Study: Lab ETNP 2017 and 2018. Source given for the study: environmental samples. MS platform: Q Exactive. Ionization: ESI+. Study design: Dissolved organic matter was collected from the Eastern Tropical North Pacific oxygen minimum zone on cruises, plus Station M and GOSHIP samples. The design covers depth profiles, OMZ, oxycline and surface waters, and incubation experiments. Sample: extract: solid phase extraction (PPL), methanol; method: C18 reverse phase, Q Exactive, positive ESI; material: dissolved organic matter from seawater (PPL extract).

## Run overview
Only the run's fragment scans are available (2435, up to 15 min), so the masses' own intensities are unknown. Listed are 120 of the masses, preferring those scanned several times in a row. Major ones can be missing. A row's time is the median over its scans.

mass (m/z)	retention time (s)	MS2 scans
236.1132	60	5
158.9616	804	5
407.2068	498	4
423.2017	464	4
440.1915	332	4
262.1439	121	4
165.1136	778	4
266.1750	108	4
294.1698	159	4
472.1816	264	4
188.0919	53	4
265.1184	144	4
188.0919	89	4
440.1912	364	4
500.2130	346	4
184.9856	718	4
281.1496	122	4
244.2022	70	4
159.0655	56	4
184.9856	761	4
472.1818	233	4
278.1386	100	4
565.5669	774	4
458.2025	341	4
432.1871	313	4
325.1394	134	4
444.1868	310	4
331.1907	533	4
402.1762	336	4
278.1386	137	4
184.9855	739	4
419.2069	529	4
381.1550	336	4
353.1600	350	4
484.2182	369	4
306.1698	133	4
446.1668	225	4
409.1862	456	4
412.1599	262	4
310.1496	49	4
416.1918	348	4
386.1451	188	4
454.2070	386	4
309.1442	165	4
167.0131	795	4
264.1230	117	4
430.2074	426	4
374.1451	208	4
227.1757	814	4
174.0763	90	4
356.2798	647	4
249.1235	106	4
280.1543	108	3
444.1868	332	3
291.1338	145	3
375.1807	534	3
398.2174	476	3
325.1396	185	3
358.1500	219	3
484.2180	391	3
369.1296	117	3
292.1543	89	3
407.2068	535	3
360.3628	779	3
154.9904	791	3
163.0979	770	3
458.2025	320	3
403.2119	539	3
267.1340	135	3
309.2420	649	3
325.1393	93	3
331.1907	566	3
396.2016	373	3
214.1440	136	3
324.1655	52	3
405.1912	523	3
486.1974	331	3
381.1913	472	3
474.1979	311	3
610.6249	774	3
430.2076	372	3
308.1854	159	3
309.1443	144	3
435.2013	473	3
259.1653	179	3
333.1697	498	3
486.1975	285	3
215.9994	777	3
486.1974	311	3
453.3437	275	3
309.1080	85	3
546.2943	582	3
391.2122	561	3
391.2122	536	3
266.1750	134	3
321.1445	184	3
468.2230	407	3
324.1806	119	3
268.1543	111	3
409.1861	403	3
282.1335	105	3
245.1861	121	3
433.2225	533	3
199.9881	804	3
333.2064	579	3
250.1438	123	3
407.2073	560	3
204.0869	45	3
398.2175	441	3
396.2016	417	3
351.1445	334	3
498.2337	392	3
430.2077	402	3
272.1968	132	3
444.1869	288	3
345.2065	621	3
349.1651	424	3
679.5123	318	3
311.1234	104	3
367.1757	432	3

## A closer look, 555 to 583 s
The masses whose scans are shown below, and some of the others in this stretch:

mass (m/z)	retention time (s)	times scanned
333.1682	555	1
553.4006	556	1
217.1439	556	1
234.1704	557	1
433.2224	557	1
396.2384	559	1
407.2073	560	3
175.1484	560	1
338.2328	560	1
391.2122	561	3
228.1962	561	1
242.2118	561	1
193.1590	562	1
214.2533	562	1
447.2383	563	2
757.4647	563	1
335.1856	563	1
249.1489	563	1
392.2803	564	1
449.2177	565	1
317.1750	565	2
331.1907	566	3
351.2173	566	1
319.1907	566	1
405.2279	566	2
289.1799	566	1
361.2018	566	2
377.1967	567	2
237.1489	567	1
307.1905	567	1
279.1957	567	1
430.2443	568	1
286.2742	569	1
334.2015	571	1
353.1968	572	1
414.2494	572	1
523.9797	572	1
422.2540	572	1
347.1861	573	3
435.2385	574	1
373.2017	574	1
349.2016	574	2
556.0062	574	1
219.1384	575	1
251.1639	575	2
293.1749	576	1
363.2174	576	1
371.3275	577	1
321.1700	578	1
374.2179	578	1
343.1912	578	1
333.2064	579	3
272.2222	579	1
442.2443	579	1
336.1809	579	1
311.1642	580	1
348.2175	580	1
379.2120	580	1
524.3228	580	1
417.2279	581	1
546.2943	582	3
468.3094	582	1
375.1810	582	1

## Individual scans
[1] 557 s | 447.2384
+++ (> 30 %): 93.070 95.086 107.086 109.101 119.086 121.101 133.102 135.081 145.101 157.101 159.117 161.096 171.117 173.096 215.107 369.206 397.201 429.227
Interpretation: C25H35O7+; most likely C25H34O7 as [M+H]+. No structure assigned.
Chance of each structure for C25H34O7 [M+H]+: Atranone U, COC1(C)OC2C(C)=CCC3=C(C(C)C)C(O)C(=O)OC3(C)CCC(C)=C3OC(=O)C1C32 (19%); Atranone B, COC1=C(C(C)C)C2CC=C(C)C3OC(C)(O)C4C(=O)OC(=C(C)CCC2(C)OC1=O)C34 (11%); C=C1C2CCC3(C)C(C(C)=O)OC(=O)CC13OC1CC(=O)C(C)(C)C(CC(=O)OC)C12C (10%); none of these (60%)
Annotated peaks: 429.227 = C25H33O6+; 397.201 = C24H29O5+; 369.206 = C23H29O4+; 215.107 = C14H15O2+; 173.096 = C12H13O+; 171.117 = C13H15+; 161.096 = C11H13O+; 159.117 = C12H15+; 157.101 = C12H13+; 145.101 = C11H13+; 135.081 = C9H11O+; 133.102 = C10H13+; 121.101 = C9H13+; 119.086 = C9H11+; 109.101 = C8H13+; 107.086 = C8H11+; 95.086 = C7H11+; 93.070 = C7H9+

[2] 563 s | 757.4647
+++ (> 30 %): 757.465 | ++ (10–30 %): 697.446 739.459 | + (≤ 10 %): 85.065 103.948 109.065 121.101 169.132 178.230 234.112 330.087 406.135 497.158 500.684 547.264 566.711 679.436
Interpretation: Best ion formula, uncertain: C42H65N2O10+. This scan alone may not settle the call.

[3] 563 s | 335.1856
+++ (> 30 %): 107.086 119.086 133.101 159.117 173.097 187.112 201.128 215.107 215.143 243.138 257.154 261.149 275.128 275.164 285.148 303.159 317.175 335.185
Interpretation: Composition C19H27O5+; not identified further.
Annotated peaks: 335.185 = precursor; 317.175 = C19H25O4+; 303.159 = C18H23O4+; 285.148 = C18H21O3+; 275.164 = C17H23O3+; 275.128 = C16H19O4+; 261.149 = C16H21O3+; 257.154 = C17H21O2+; 243.138 = C16H19O2+; 215.143 = C15H19O+; 215.107 = C14H15O2+; 201.128 = C14H17O+; 187.112 = C13H15O+; 173.097 = C12H13O+; 159.117 = C12H15+; 133.101 = C10H13+; 119.086 = C9H11+; 107.086 = C8H11+

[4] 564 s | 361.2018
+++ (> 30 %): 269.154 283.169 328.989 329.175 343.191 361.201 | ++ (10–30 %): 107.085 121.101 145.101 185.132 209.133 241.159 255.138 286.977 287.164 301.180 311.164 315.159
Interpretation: Composition C21H29O5+; not identified further.
Annotated peaks: 361.201 = precursor; 343.191 = C21H27O4+; 329.175 = C20H25O4+; 315.159 = C19H23O4+; 311.164 = C20H23O3+; 301.180 = C19H25O3+; 287.164 = C18H23O3+; 283.169 = C19H23O2+; 269.154 = C18H21O2+; 255.138 = C17H19O2+; 241.159 = C17H21O+; 209.133 = C16H17+; 185.132 = C14H17+; 145.101 = C11H13+; 121.101 = C9H13+; 107.085 = C8H11+

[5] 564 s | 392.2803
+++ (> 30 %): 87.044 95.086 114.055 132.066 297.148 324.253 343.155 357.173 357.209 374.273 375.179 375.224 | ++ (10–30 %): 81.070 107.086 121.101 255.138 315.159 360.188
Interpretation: C23H38NO4+; most likely C23H37NO4 as [M+H]+. No structure assigned. This scan alone may not settle the call.
Annotated peaks: 324.253 = C19H34NO3+; 132.066 = C5H10NO3+; 121.101 = C9H13+; 114.055 = C5H8NO2+; 107.086 = C8H11+; 95.086 = C7H11+; 87.044 = C4H7O2+; 81.070 = C6H9+

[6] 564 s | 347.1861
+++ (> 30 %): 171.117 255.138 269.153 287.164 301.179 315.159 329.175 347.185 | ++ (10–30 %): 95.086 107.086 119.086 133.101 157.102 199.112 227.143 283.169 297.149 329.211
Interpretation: Composition C20H27O5+; not identified further.
Annotated peaks: 347.185 = precursor; 329.175 = C20H25O4+; 315.159 = C19H23O4+; 301.179 = C19H25O3+; 297.149 = C19H21O3+; 287.164 = C18H23O3+; 283.169 = C19H23O2+; 269.153 = C18H21O2+; 255.138 = C17H19O2+; 227.143 = C16H19O+; 199.112 = C14H15O+; 171.117 = C13H15+; 157.102 = C12H13+; 133.101 = C10H13+; 119.086 = C9H11+; 107.086 = C8H11+; 95.086 = C7H11+

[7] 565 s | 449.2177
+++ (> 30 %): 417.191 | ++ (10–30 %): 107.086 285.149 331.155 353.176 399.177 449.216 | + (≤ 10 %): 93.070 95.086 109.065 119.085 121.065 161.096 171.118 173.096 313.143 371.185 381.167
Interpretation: C24H33O8+; most likely C24H32O8 as [M+H]+. No structure assigned.
Annotated peaks: 449.216 = precursor; 417.191 = C23H29O7+; 371.185 = C22H27O5+; 353.176 = C22H25O4+; 331.155 = C19H23O5+; 313.143 = C19H21O4+; 285.149 = C18H21O3+; 173.096 = C12H13O+; 171.118 = C13H15+; 161.096 = C11H13O+; 121.065 = C8H9O+; 119.085 = C9H11+; 109.065 = C7H9O+; 107.086 = C8H11+; 95.086 = C7H11+; 93.070 = C7H9+

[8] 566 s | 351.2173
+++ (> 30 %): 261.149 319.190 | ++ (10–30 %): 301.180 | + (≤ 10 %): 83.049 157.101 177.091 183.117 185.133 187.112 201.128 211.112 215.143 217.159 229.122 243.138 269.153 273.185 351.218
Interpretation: C20H31O5+; most likely C20H30O5 as [M+H]+. No structure assigned.
Annotated peaks: 351.218 = precursor; 319.190 = C19H27O4+; 301.180 = C19H25O3+; 273.185 = C18H25O2+; 261.149 = C16H21O3+; 217.159 = C15H21O+; 185.133 = C14H17+; 183.117 = C14H15+; 83.049 = C5H7O+

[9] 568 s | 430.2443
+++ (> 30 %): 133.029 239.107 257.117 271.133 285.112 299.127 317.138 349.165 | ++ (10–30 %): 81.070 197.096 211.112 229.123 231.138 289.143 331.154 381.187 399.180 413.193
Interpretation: C21H36NO8+; most likely C21H32O8 as [M+NH4]+. No structure assigned.
Annotated peaks: 349.165 = C19H25O6+; 331.154 = C19H23O5+; 317.138 = C18H21O5+; 299.127 = C18H19O4+; 231.138 = C15H19O2+; 229.123 = C15H17O2+; 211.112 = C15H15O+; 197.096 = C14H13O+; 133.029 = C8H5O2+; 81.070 = C6H9+

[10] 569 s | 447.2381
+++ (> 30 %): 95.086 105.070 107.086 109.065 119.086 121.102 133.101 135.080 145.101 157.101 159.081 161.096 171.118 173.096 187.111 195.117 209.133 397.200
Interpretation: C25H35O7+; most likely C25H34O7 as [M+H]+. No structure assigned.
Chance of each structure for C25H34O7 [M+H]+: Atranone U, COC1(C)OC2C(C)=CCC3=C(C(C)C)C(O)C(=O)OC3(C)CCC(C)=C3OC(=O)C1C32 (18%); C=C1C2CCC3(C)C(C(C)=O)OC(=O)CC13OC1CC(=O)C(C)(C)C(CC(=O)OC)C12C (14%); Atranone B, COC1=C(C(C)C)C2CC=C(C)C3OC(C)(O)C4C(=O)OC(=C(C)CCC2(C)OC1=O)C34 (13%); none of these (55%)
Annotated peaks: 397.200 = C24H29O5+; 209.133 = C16H17+; 195.117 = C15H15+; 187.111 = C13H15O+; 173.096 = C12H13O+; 171.118 = C13H15+; 161.096 = C11H13O+; 159.081 = C11H11O+; 157.101 = C12H13+; 145.101 = C11H13+; 135.080 = C9H11O+; 133.101 = C10H13+; 121.102 = C9H13+; 119.086 = C9H11+; 109.065 = C7H9O+; 107.086 = C8H11+; 105.070 = C8H9+; 95.086 = C7H11+

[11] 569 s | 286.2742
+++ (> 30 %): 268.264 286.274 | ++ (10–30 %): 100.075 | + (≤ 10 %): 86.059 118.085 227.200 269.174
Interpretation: C17H36NO2+; most likely C17H35NO2 as [M+H]+. No structure assigned.
Annotated peaks: 286.274 = precursor; 268.264 = C17H34NO+

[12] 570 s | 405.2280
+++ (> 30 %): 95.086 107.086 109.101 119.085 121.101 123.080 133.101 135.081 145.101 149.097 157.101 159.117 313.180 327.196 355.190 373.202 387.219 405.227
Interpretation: Composition C23H33O6+; not identified further.
Annotated peaks: 405.227 = precursor; 373.202 = C22H29O5+; 355.190 = C22H27O4+; 327.196 = C21H27O3+; 313.180 = C20H25O3+; 159.117 = C12H15+; 157.101 = C12H13+; 149.097 = C10H13O+; 145.101 = C11H13+; 135.081 = C9H11O+; 133.101 = C10H13+; 123.080 = C8H11O+; 121.101 = C9H13+; 119.085 = C9H11+; 109.101 = C8H13+; 107.086 = C8H11+; 95.086 = C7H11+

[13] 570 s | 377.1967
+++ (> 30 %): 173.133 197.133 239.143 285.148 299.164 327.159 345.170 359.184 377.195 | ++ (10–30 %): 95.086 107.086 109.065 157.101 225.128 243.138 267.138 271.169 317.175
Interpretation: Composition C21H29O6+; not identified further. Class: Prenol lipids.
Annotated peaks: 377.195 = precursor; 359.184 = C21H27O5+; 345.170 = C20H25O5+; 327.159 = C20H23O4+; 317.175 = C19H25O4+; 299.164 = C19H23O3+; 285.148 = C18H21O3+; 271.169 = C18H23O2+; 267.138 = C18H19O2+; 243.138 = C16H19O2+; 239.143 = C17H19O+; 225.128 = C16H17O+; 197.133 = C15H17+; 173.133 = C13H17+; 157.101 = C12H13+; 109.065 = C7H9O+; 107.086 = C8H11+; 95.086 = C7H11+

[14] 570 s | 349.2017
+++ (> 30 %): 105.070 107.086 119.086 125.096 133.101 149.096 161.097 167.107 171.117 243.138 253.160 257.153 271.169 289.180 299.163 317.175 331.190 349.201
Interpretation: Composition C20H29O5+; not identified further.
Annotated peaks: 349.201 = precursor; 331.190 = C20H27O4+; 317.175 = C19H25O4+; 299.163 = C19H23O3+; 289.180 = C18H25O3+; 271.169 = C18H23O2+; 257.153 = C17H21O2+; 253.160 = C18H21O+; 243.138 = C16H19O2+; 171.117 = C13H15+; 167.107 = C10H15O2+; 161.097 = C11H13O+; 149.096 = C10H13O+; 133.101 = C10H13+; 125.096 = C8H13O+; 119.086 = C9H11+; 107.086 = C8H11+; 105.070 = C8H9+

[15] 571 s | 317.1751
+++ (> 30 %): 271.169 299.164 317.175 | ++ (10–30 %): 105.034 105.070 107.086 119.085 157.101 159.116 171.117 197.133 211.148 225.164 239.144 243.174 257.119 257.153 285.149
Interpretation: Composition C19H25O4+; not identified further.
Annotated peaks: 317.175 = precursor; 299.164 = C19H23O3+; 285.149 = C18H21O3+; 271.169 = C18H23O2+; 257.153 = C17H21O2+; 243.174 = C17H23O+; 239.144 = C17H19O+; 225.164 = C17H21+; 211.148 = C16H19+; 197.133 = C15H17+; 171.117 = C13H15+; 159.116 = C12H15+; 157.101 = C12H13+; 119.085 = C9H11+; 107.086 = C8H11+; 105.070 = C8H9+; 105.034 = C7H5O+

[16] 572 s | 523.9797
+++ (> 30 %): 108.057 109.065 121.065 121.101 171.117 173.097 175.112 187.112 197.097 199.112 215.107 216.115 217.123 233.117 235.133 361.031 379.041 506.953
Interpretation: Neutral losses: NH3 to 506.953. Low-mass fragments fit 171.117 C13H15+, 121.101 C9H13+, 121.065 C8H9O+, 109.065 C7H9O+. Tentative formulas, best first: C16H19BrN3O8S2+, score 0.37. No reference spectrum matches.

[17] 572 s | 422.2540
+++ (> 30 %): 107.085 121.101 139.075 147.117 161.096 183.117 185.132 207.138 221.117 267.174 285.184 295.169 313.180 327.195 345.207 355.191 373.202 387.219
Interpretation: C23H36NO6+; most likely C23H32O6 as [M+NH4]+. No structure assigned.
Annotated peaks: 373.202 = C22H29O5+; 355.191 = C22H27O4+; 345.207 = C21H29O4+; 327.195 = C21H27O3+; 313.180 = C20H25O3+; 295.169 = C20H23O2+; 285.184 = C19H25O2+; 221.117 = C13H17O3+; 207.138 = C13H19O2+; 185.132 = C14H17+; 183.117 = C14H15+; 161.096 = C11H13O+; 147.117 = C11H15+; 139.075 = C8H11O2+; 121.101 = C9H13+; 107.085 = C8H11+

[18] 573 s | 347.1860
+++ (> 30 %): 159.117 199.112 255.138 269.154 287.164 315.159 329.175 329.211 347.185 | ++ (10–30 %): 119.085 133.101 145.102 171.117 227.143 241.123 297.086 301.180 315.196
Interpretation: Composition C20H27O5+; not identified further.
Annotated peaks: 347.185 = precursor; 329.175 = C20H25O4+; 315.159 = C19H23O4+; 301.180 = C19H25O3+; 287.164 = C18H23O3+; 269.154 = C18H21O2+; 255.138 = C17H19O2+; 241.123 = C16H17O2+; 227.143 = C16H19O+; 199.112 = C14H15O+; 171.117 = C13H15+; 159.117 = C12H15+; 145.102 = C11H13+; 133.101 = C10H13+; 119.085 = C9H11+

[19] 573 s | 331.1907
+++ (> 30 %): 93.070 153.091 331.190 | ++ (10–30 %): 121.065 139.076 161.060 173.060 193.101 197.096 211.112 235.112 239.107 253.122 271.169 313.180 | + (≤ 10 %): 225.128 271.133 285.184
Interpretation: Composition C20H27O4+; not identified further.
Annotated peaks: 331.190 = precursor; 313.180 = C20H25O3+; 285.184 = C19H25O2+; 271.169 = C18H23O2+; 271.133 = C17H19O3+; 253.122 = C17H17O2+; 235.112 = C17H15O+; 225.128 = C16H17O+; 211.112 = C15H15O+; 197.096 = C14H13O+; 173.060 = C11H9O2+; 161.060 = C10H9O2+; 153.091 = C9H13O2+; 139.076 = C8H11O2+; 121.065 = C8H9O+; 93.070 = C7H9+

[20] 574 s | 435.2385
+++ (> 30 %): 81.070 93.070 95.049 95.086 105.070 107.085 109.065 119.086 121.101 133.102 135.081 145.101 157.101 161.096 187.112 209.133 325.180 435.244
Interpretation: Best ion formula, uncertain: C24H35O7+.
Annotated peaks: 325.180 = C21H25O3+; 209.133 = C16H17+; 187.112 = C13H15O+; 161.096 = C11H13O+; 157.101 = C12H13+; 145.101 = C11H13+; 135.081 = C9H11O+; 133.102 = C10H13+; 121.101 = C9H13+; 119.086 = C9H11+; 109.065 = C7H9O+; 107.085 = C8H11+; 105.070 = C8H9+; 95.086 = C7H11+; 95.049 = C6H7O+; 93.070 = C7H9+; 81.070 = C6H9+

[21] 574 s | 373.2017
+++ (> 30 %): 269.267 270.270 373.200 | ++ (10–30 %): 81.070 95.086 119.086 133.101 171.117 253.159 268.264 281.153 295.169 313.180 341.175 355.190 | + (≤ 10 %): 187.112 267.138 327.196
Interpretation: Best ion formula, uncertain: C22H29O5+.

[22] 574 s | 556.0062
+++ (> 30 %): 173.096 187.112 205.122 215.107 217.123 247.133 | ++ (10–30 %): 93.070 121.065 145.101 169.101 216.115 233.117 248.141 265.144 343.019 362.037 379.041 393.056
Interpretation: Low-mass fragments fit 169.101 C13H13+, 145.101 C11H13+, 121.065 C8H9O+, 93.070 C7H9+. Formula: undetermined. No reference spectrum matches.

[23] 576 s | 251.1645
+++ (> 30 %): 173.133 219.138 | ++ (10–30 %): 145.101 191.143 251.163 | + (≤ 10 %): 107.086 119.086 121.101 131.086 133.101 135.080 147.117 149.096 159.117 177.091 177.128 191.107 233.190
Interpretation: C15H23O3+; most likely C15H22O3 as [M+H]+. No structure assigned.
Chance of each structure for C15H22O3 [M+H]+: C=C1C2CCC(C)(C)C1CCC(=O)C2C(=O)OC (6%); 3-(2-adamantyl)-2-(methoxymethyl)prop-2-enoic acid, COCC(=CC1C2CC3CC(C2)CC1C3)C(=O)O (4%); none of these (90%)
Annotated peaks: 251.163 = precursor; 219.138 = C14H19O2+; 191.143 = C13H19O+; 191.107 = C12H15O2+; 173.133 = C13H17+; 145.101 = C11H13+; 131.086 = C10H11+

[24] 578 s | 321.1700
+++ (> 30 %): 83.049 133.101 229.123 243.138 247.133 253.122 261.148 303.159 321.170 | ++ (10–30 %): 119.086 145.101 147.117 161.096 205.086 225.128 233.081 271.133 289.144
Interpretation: C18H25O5+; most likely C18H24O5 as [M+H]+. No structure assigned.
Annotated peaks: 321.170 = precursor; 303.159 = C18H23O4+; 289.144 = C17H21O4+; 271.133 = C17H19O3+; 261.148 = C16H21O3+; 253.122 = C17H17O2+; 247.133 = C15H19O3+; 243.138 = C16H19O2+; 233.081 = C13H13O4+; 229.123 = C15H17O2+; 225.128 = C16H17O+; 205.086 = C12H13O3+; 161.096 = C11H13O+; 147.117 = C11H15+; 145.101 = C11H13+; 133.101 = C10H13+; 119.086 = C9H11+; 83.049 = C5H7O+

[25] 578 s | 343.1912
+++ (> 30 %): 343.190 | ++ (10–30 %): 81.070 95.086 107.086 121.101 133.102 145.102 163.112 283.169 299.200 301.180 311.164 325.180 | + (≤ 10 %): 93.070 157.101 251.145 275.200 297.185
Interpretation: Composition C21H27O4+; not identified further.
Annotated peaks: 343.190 = precursor; 325.180 = C21H25O3+; 311.164 = C20H23O3+; 301.180 = C19H25O3+; 299.200 = C20H27O2+; 297.185 = C20H25O2+; 283.169 = C19H23O2+; 163.112 = C11H15O+; 157.101 = C12H13+; 145.102 = C11H13+; 133.102 = C10H13+; 121.101 = C9H13+; 107.086 = C8H11+; 95.086 = C7H11+; 93.070 = C7H9+; 81.070 = C6H9+

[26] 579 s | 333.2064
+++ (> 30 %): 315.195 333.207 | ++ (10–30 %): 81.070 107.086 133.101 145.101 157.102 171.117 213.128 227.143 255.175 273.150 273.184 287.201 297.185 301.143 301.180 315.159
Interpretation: Composition C20H29O4+; not identified further.
Annotated peaks: 333.207 = precursor; 315.195 = C20H27O3+; 301.180 = C19H25O3+; 297.185 = C20H25O2+; 287.201 = C19H27O2+; 273.184 = C18H25O2+; 255.175 = C18H23O+; 227.143 = C16H19O+; 213.128 = C15H17O+; 171.117 = C13H15+; 157.102 = C12H13+; 145.101 = C11H13+; 133.101 = C10H13+; 107.086 = C8H11+; 81.070 = C6H9+

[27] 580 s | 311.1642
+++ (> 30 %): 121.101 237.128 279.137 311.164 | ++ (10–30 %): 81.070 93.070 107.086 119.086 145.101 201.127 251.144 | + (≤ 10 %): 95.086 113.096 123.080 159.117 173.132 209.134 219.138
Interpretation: Composition C20H23O3+; not identified further. This scan alone may not settle the call.
Annotated peaks: 311.164 = precursor; 279.137 = C19H19O2+; 237.128 = C17H17O+; 219.138 = C14H19O2+; 209.134 = C16H17+; 201.127 = C14H17O+; 173.132 = C13H17+; 159.117 = C12H15+; 145.101 = C11H13+; 123.080 = C8H11O+; 121.101 = C9H13+; 119.086 = C9H11+; 113.096 = C7H13O+; 107.086 = C8H11+; 95.086 = C7H11+; 93.070 = C7H9+; 81.070 = C6H9+

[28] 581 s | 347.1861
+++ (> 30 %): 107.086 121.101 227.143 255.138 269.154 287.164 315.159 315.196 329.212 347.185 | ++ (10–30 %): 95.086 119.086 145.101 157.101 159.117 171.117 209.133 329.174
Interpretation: Composition C20H27O5+; not identified further.
Annotated peaks: 347.185 = precursor; 329.174 = C20H25O4+; 315.159 = C19H23O4+; 287.164 = C18H23O3+; 269.154 = C18H21O2+; 255.138 = C17H19O2+; 227.143 = C16H19O+; 209.133 = C16H17+; 171.117 = C13H15+; 159.117 = C12H15+; 157.101 = C12H13+; 145.101 = C11H13+; 121.101 = C9H13+; 119.086 = C9H11+; 107.086 = C8H11+; 95.086 = C7H11+

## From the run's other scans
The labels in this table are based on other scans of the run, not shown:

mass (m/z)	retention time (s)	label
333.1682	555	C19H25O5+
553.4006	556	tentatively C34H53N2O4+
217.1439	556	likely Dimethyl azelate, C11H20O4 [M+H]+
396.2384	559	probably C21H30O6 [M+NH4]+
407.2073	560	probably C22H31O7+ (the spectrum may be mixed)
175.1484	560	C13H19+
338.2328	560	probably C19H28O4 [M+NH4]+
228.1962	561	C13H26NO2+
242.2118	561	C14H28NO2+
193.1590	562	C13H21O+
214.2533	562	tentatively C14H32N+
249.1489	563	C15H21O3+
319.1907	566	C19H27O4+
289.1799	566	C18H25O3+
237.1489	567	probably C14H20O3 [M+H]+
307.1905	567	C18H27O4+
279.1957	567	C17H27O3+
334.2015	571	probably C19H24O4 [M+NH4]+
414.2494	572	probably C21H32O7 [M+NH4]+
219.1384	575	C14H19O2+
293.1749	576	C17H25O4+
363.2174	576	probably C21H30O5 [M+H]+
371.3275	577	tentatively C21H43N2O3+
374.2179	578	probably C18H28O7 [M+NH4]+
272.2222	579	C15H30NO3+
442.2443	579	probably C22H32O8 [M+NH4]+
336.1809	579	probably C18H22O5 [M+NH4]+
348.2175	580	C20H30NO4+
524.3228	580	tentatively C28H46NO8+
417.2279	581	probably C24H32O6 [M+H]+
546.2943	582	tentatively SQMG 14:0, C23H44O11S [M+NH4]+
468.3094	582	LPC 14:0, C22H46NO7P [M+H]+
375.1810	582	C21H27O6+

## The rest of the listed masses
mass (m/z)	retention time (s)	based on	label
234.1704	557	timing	probably [M+NH4]+ of the molecule that gives 217.1439 (likely Dimethyl azelate)
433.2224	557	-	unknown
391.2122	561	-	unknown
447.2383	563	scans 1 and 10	probably C25H34O7 [M+H]+
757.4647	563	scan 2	tentatively C42H65N2O10+
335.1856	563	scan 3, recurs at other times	C19H27O5+ (perhaps background, or a peak's tail)
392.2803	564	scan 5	probably C23H37NO4 [M+H]+
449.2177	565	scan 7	probably C24H32O8 [M+H]+
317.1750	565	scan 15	C19H25O4+
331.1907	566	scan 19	C20H27O4+
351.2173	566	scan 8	probably C20H30O5 [M+H]+
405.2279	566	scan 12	C23H33O6+
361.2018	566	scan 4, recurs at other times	C21H29O5+ (perhaps background, or a peak's tail)
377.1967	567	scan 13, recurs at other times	C21H29O6+ (perhaps background, or a peak's tail)
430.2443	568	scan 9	probably C21H32O8 [M+NH4]+
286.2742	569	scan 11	probably C17H35NO2 [M+H]+
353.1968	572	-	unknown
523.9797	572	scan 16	unknown
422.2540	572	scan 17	probably C23H32O6 [M+NH4]+
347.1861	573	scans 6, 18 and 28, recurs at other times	C20H27O5+ (perhaps background, or a peak's tail)
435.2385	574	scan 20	tentatively C24H35O7+
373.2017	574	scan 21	tentatively C22H29O5+
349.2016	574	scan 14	C20H29O5+
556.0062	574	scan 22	unknown
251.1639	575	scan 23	probably C15H22O3 [M+H]+
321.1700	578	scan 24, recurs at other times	probably C18H24O5 [M+H]+ (perhaps background, or a peak's tail)
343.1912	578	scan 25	C21H27O4+
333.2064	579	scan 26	C20H29O4+
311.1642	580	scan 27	probably C20H23O3+
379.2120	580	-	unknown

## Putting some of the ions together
- At 556 s, 2 masses probably come from one molecule, likely Dimethyl azelate (C11H20O4): 217.1439 [M+H]+ and 234.1704 [M+NH4]+.